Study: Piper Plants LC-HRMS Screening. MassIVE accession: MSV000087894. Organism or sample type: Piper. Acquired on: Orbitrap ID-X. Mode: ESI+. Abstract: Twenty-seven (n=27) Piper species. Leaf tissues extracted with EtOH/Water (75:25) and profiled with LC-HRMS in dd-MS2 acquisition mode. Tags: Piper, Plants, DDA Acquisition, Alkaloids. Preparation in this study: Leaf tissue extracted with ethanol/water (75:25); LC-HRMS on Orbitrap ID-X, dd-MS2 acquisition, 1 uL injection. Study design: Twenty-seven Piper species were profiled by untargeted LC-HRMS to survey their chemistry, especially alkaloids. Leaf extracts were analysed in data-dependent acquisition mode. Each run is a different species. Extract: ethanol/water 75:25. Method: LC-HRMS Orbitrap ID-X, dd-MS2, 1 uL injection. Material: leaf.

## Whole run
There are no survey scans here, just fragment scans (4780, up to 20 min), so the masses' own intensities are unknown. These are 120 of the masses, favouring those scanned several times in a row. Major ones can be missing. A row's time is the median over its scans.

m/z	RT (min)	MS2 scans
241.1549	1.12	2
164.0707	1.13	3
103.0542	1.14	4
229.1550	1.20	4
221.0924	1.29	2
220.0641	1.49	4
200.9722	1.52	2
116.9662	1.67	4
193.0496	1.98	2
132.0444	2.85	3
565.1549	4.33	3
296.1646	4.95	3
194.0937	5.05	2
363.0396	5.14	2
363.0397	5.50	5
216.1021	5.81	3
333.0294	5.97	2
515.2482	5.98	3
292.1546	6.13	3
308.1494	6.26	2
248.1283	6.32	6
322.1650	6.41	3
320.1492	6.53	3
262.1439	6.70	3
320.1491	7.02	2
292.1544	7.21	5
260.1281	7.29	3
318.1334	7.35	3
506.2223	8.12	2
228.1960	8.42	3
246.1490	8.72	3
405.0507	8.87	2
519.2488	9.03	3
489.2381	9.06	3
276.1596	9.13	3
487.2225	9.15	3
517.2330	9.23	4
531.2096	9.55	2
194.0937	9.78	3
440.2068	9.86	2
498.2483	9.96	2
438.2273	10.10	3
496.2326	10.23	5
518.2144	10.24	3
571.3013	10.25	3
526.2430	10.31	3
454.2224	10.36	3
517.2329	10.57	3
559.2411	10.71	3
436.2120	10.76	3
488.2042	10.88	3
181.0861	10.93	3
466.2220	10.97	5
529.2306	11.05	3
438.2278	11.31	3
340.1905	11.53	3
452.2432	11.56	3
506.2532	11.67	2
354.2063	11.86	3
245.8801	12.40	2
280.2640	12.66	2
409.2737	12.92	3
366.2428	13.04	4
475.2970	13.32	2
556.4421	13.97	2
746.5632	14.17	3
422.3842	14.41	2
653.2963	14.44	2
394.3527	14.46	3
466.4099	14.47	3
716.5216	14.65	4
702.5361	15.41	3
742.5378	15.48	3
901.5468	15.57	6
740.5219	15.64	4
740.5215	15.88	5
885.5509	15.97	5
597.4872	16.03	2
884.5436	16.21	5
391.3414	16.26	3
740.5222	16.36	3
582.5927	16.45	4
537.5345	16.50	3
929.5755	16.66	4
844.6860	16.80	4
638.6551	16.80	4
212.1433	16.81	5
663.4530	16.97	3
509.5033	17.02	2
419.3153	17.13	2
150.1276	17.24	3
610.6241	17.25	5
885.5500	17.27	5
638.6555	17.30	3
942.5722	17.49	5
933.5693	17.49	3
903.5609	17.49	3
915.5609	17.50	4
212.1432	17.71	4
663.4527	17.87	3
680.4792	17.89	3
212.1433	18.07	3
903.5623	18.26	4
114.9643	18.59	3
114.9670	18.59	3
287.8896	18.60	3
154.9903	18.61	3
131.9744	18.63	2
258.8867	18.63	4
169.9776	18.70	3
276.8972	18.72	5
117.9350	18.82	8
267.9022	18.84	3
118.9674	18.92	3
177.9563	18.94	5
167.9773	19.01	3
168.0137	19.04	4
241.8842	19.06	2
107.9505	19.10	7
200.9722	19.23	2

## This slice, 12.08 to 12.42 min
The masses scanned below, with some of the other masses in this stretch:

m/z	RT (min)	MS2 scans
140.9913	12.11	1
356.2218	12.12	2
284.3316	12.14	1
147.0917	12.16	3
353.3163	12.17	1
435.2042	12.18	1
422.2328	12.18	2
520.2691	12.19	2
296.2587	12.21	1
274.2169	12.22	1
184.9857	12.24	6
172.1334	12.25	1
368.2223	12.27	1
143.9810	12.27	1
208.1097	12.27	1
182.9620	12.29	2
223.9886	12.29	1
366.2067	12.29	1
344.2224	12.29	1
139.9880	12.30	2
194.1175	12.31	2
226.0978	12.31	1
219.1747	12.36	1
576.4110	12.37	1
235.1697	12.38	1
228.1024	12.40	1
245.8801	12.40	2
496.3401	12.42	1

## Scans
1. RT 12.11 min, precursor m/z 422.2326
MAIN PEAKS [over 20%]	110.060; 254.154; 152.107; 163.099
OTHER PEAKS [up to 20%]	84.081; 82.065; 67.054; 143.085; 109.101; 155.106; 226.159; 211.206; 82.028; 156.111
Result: Precursor ion composition C26H32NO4+; no structure assigned.
Peak assignments:
67.054 C5H7+
82.028 C4H4NO+
82.065 C5H8N+
84.081 C5H10N+
109.101 C8H13+
110.060 C6H8NO+
143.085 C11H11+
152.107 C9H14NO+
155.106 C9H15O2+
163.099 C10H13NO+•
226.159 C16H20N+ (loss of C10H12O4)
254.154 C17H20NO+ (loss of C9H12O3)

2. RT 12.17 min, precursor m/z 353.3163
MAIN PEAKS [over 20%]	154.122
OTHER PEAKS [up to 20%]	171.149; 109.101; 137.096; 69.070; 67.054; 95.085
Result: Ion C21H41N2O2+, likely [M+H]+ of C21H40N2O2; structure open. (p = 0.89).
Peak assignments:
109.101 C8H13+
137.096 C9H13O+
154.122 C9H16NO+ (loss of C12H25NO)
171.149 C9H19N2O+ (loss of C12H22O)

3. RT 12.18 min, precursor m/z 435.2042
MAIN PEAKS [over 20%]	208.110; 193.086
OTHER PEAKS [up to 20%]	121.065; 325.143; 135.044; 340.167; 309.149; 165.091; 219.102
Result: Ranked ion formulas (unconfirmed): C21H28FN4O5+, score 0.83; C23H32ClN2O4+, score 0.13. Top candidate: [M+H]+ of C21H27FN4O5. If C21H28FN4O5+: assigned product ions: 340.167 C16H23FN3O4+, 208.110 C7H15FN3O3+.

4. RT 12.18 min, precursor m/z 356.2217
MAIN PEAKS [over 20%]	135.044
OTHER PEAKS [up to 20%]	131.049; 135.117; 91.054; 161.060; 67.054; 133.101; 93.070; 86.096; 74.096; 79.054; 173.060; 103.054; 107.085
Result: Ion formula C22H30NO3+; adduct and structure open. (p = 1.00). Class: Benzodioxoles.
Peak assignments:
67.054 C5H7+
86.096 C5H12N+
91.054 C7H7+
93.070 C7H9+
131.049 C9H7O+
133.101 C10H13+
135.044 C8H7O2+
135.117 C10H15+
161.060 C10H9O2+ (loss of C12H21NO)

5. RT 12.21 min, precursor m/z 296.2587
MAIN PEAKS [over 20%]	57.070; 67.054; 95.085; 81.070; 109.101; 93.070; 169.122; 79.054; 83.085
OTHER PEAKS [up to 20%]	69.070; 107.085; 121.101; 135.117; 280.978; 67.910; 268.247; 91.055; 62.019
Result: Ion formula C18H34NO2+; adduct and structure open. (p = 0.99).
Peak assignments:
57.070 C4H9+
67.054 C5H7+
69.070 C5H9+
79.054 C6H7+
81.070 C6H9+
83.085 C6H11+
91.055 C7H7+
93.070 C7H9+
95.085 C7H11+
107.085 C8H11+ (loss of C10H23NO2)
109.101 C8H13+ (loss of C10H21NO2)
121.101 C9H13+ (loss of C9H21NO2)
135.117 C10H15+ (loss of C8H19NO2)
169.122 C10H17O2+ (loss of C8H17N)

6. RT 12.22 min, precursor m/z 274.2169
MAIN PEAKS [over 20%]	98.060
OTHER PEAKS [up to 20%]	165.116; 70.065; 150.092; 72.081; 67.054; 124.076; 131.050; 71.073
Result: A weak lead: FA 14:4 amide of pyrrolidine, C18H27NO, [M+H]+. (p = 0.55).
Peak assignments:
67.054 C5H7+
70.065 C4H8N+
72.081 C4H10N+
98.060 C5H8NO+ (loss of C13H20)
124.076 C7H10NO+ (loss of C11H18)

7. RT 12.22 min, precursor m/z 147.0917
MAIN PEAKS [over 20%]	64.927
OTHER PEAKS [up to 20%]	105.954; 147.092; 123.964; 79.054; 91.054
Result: Ion formula C9H11N2+; adduct and structure open. A better scan would help confirm this. Much of the strong signal is not assigned to this ion.

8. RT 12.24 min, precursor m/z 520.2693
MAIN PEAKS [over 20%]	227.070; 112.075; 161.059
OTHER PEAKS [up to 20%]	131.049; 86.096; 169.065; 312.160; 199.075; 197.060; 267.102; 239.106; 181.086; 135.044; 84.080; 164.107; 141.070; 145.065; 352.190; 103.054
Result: Ranked ion formulas (unconfirmed): C31H38NO6+, score 0.78. If C31H38NO6+: fragment formulas: 312.160 C19H22NO3+, 267.102 C17H15O3+, 239.106 C16H15O2+, 227.070 C14H11O3+, 199.075 C13H11O2+, 197.060 C13H9O2+, 181.086 C10H13O3+, 169.065 C12H9O+, 164.107 C10H14NO+, 161.059 C10H9O2+, 141.070 C11H9+, 135.044 C8H7O2+, 131.049 C9H7O+, 112.075 C6H10NO+, 86.096 C5H12N+, 84.080 C5H10N+.

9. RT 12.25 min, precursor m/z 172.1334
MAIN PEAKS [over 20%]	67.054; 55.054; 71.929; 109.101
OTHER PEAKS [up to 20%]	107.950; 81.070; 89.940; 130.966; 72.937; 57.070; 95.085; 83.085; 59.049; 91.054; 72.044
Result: Ion formula C9H18NO2+; adduct and structure open. (p = 0.99).
Peak assignments:
55.054 C4H7+ (loss of C5H11NO2)
57.070 C4H9+ (loss of C5H9NO2)
59.049 C3H7O+ (loss of C6H11NO)
67.054 C5H7+ (loss of C4H11NO2)
81.070 C6H9+ (loss of C3H9NO2)
83.085 C6H11+ (loss of C3H7NO2)
95.085 C7H11+ (loss of C2H7NO2)
109.101 C8H13+ (loss of CH5NO2)

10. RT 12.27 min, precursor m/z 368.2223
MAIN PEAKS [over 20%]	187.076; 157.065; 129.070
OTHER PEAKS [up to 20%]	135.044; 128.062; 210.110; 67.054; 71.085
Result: Ion formula C23H30NO3+; adduct and structure open. (p = 0.99). Class: Benzodioxoles.
Peak assignments:
129.070 C10H9+
135.044 C8H7O2+
157.065 C11H9O+
187.076 C12H11O2+ (loss of C11H19NO)

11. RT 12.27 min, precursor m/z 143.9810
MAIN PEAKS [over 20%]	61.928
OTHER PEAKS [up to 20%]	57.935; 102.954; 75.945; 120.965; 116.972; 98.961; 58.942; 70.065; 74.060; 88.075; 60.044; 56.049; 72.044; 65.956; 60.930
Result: Likely inorganic or metal-containing ion. (p = 0.80)

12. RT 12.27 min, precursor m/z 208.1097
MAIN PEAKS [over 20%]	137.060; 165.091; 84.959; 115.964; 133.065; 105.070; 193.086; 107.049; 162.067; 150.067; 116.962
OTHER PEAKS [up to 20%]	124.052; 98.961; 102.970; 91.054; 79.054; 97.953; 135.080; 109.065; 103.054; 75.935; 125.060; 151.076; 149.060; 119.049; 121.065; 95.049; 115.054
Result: Losses from the precursor: C2H6O to 162.067. Low-mass fragments fit 165.091 C10H13O2+, 137.060 C8H9O2+, 135.080 C9H11O+, 125.060 C7H9O2+, 121.065 C8H9O+, 115.054 C9H7+, 109.065 C7H9O+, 107.049 C7H7O+, 105.070 C8H9+, 103.054 C8H7+, 95.049 C6H7O+, 91.054 C7H7+, 79.054 C6H7+.

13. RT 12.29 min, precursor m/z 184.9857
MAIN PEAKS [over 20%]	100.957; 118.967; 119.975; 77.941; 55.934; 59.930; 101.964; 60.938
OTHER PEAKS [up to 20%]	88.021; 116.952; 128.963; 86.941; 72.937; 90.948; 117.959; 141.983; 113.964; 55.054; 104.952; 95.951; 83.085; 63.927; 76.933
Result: Likely inorganic or metal-containing ion. (p = 0.80)

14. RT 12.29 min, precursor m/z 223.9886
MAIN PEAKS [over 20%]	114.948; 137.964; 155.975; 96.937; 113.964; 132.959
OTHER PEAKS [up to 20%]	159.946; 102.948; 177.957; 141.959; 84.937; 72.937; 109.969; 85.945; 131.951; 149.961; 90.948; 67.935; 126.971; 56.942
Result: Likely inorganic or metal-containing ion. (p = 0.80)

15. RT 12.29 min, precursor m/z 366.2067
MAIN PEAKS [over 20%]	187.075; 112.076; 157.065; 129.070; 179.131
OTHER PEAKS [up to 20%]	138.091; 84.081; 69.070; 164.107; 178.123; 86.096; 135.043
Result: The ion is best explained as C23H28NO3+.
Peak assignments:
69.070 C5H9+
84.081 C5H10N+
86.096 C5H12N+
112.076 C6H10NO+
129.070 C10H9+
138.091 C8H12NO+
157.065 C11H9O+
164.107 C10H14NO+
178.123 C11H16NO+ (loss of C12H12O2)
179.131 C11H17NO+•
187.075 C12H11O2+ (loss of C11H17NO)

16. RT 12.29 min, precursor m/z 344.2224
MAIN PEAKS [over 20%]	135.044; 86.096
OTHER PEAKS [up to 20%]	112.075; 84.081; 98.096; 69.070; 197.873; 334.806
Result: Level 2: Piperolein B | C21H29NO3 | [M+H]+ | O=C(CCCCCCC=Cc1ccc2c(c1)OCO2)N1CCCCC1. Class: Benzodioxoles.
Peak assignments:
69.070 C5H9+
84.081 C5H10N+ tetrahydropyridinium (piperidine type)
86.096 C5H12N+ from *N1CCCCC1
98.096 C6H12N+
112.075 C6H10NO+ from *C(=O)N1CCCCC1
135.044 C8H7O2+

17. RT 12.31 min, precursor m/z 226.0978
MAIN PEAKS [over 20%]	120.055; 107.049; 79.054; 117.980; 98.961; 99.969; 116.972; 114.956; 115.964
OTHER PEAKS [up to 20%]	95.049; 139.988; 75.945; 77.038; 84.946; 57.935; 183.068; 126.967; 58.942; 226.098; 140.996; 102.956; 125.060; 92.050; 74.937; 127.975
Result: Likely Drometrizole, Cc1ccc(O)c(-n2nc3ccccc3n2)c1 or a close isomer (C13H11N3O, [M+H]+). (p = 0.78).
Peak assignments:
77.038 C6H5+ (loss of C7H7N3O)
79.054 C6H7+ (loss of C7H5N3O)
95.049 C6H7O+ (loss of C7H5N3)
107.049 C7H7O+ (loss of C6H5N3)
120.055 C6H6N3+ (loss of C7H6O)
226.098 C13H12N3O+ precursor
Structure candidates for C13H11N3O [M+H]+, most likely first:
Drometrizole, Cc1ccc(O)c(-n2nc3ccccc3n2)c1 (0.48)
2-(benzotriazol-2-yl)cyclohepta-2,4,6-trien-1-ol, OC1C=CC=CC=C1n1nc2ccccc2n1 (0.09)
2-(benzotriazol-2-yl)-6-methylphenol, Cc1cccc(-n2nc3ccccc3n2)c1O (0.03)
other (0.40)

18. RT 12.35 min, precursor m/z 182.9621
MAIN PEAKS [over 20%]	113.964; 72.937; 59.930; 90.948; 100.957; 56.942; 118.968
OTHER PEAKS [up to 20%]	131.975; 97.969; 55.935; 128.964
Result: Likely inorganic or metal-containing ion. (p = 0.80)

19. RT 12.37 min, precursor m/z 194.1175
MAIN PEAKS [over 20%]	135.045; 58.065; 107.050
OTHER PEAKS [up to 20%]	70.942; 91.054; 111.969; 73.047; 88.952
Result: Tentative composition C11H16NO2+. This spectrum alone may not be enough to confirm it.

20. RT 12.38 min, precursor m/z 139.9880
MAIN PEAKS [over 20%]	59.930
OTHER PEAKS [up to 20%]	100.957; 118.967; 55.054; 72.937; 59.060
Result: Likely inorganic or metal-containing ion. (p = 0.80)

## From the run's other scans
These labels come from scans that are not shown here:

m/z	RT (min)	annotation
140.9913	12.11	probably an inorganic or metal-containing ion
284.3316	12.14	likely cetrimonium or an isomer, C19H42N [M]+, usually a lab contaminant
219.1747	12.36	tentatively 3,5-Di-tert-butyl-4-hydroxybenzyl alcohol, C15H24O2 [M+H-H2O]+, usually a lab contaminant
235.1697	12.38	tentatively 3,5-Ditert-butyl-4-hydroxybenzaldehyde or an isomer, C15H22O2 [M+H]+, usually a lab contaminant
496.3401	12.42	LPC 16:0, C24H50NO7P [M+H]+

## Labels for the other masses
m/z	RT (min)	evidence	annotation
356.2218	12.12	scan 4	C22H30NO3+
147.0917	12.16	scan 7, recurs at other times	probably C9H11N2+ (the spectrum may be mixed) (perhaps background, or a peak's tail)
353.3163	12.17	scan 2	probably C21H40N2O2 [M+H]+
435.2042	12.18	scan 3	not assigned
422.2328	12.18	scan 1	C26H32NO4+
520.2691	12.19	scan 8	not assigned
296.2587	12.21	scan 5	C18H34NO2+
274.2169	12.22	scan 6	tentatively FA 14:4 amide of pyrrolidine, C18H27NO [M+H]+
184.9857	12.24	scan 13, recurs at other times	probably an inorganic or metal-containing ion (perhaps background, or a peak's tail)
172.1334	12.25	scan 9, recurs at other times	C9H18NO2+ (perhaps background, or a peak's tail)
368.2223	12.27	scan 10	C23H30NO3+
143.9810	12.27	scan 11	probably an inorganic or metal-containing ion
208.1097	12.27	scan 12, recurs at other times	not assigned (perhaps background, or a peak's tail)
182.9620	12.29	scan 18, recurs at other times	probably an inorganic or metal-containing ion (perhaps background, or a peak's tail)
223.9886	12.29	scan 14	probably an inorganic or metal-containing ion
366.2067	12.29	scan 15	C23H28NO3+
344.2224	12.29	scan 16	putatively Piperolein B, C21H29NO3 [M+H]+
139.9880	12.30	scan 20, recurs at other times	probably an inorganic or metal-containing ion (perhaps background, or a peak's tail)
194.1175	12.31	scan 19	tentatively C11H16NO2+
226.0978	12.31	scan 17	likely Drometrizole or an isomer, C13H11N3O [M+H]+, usually a lab contaminant
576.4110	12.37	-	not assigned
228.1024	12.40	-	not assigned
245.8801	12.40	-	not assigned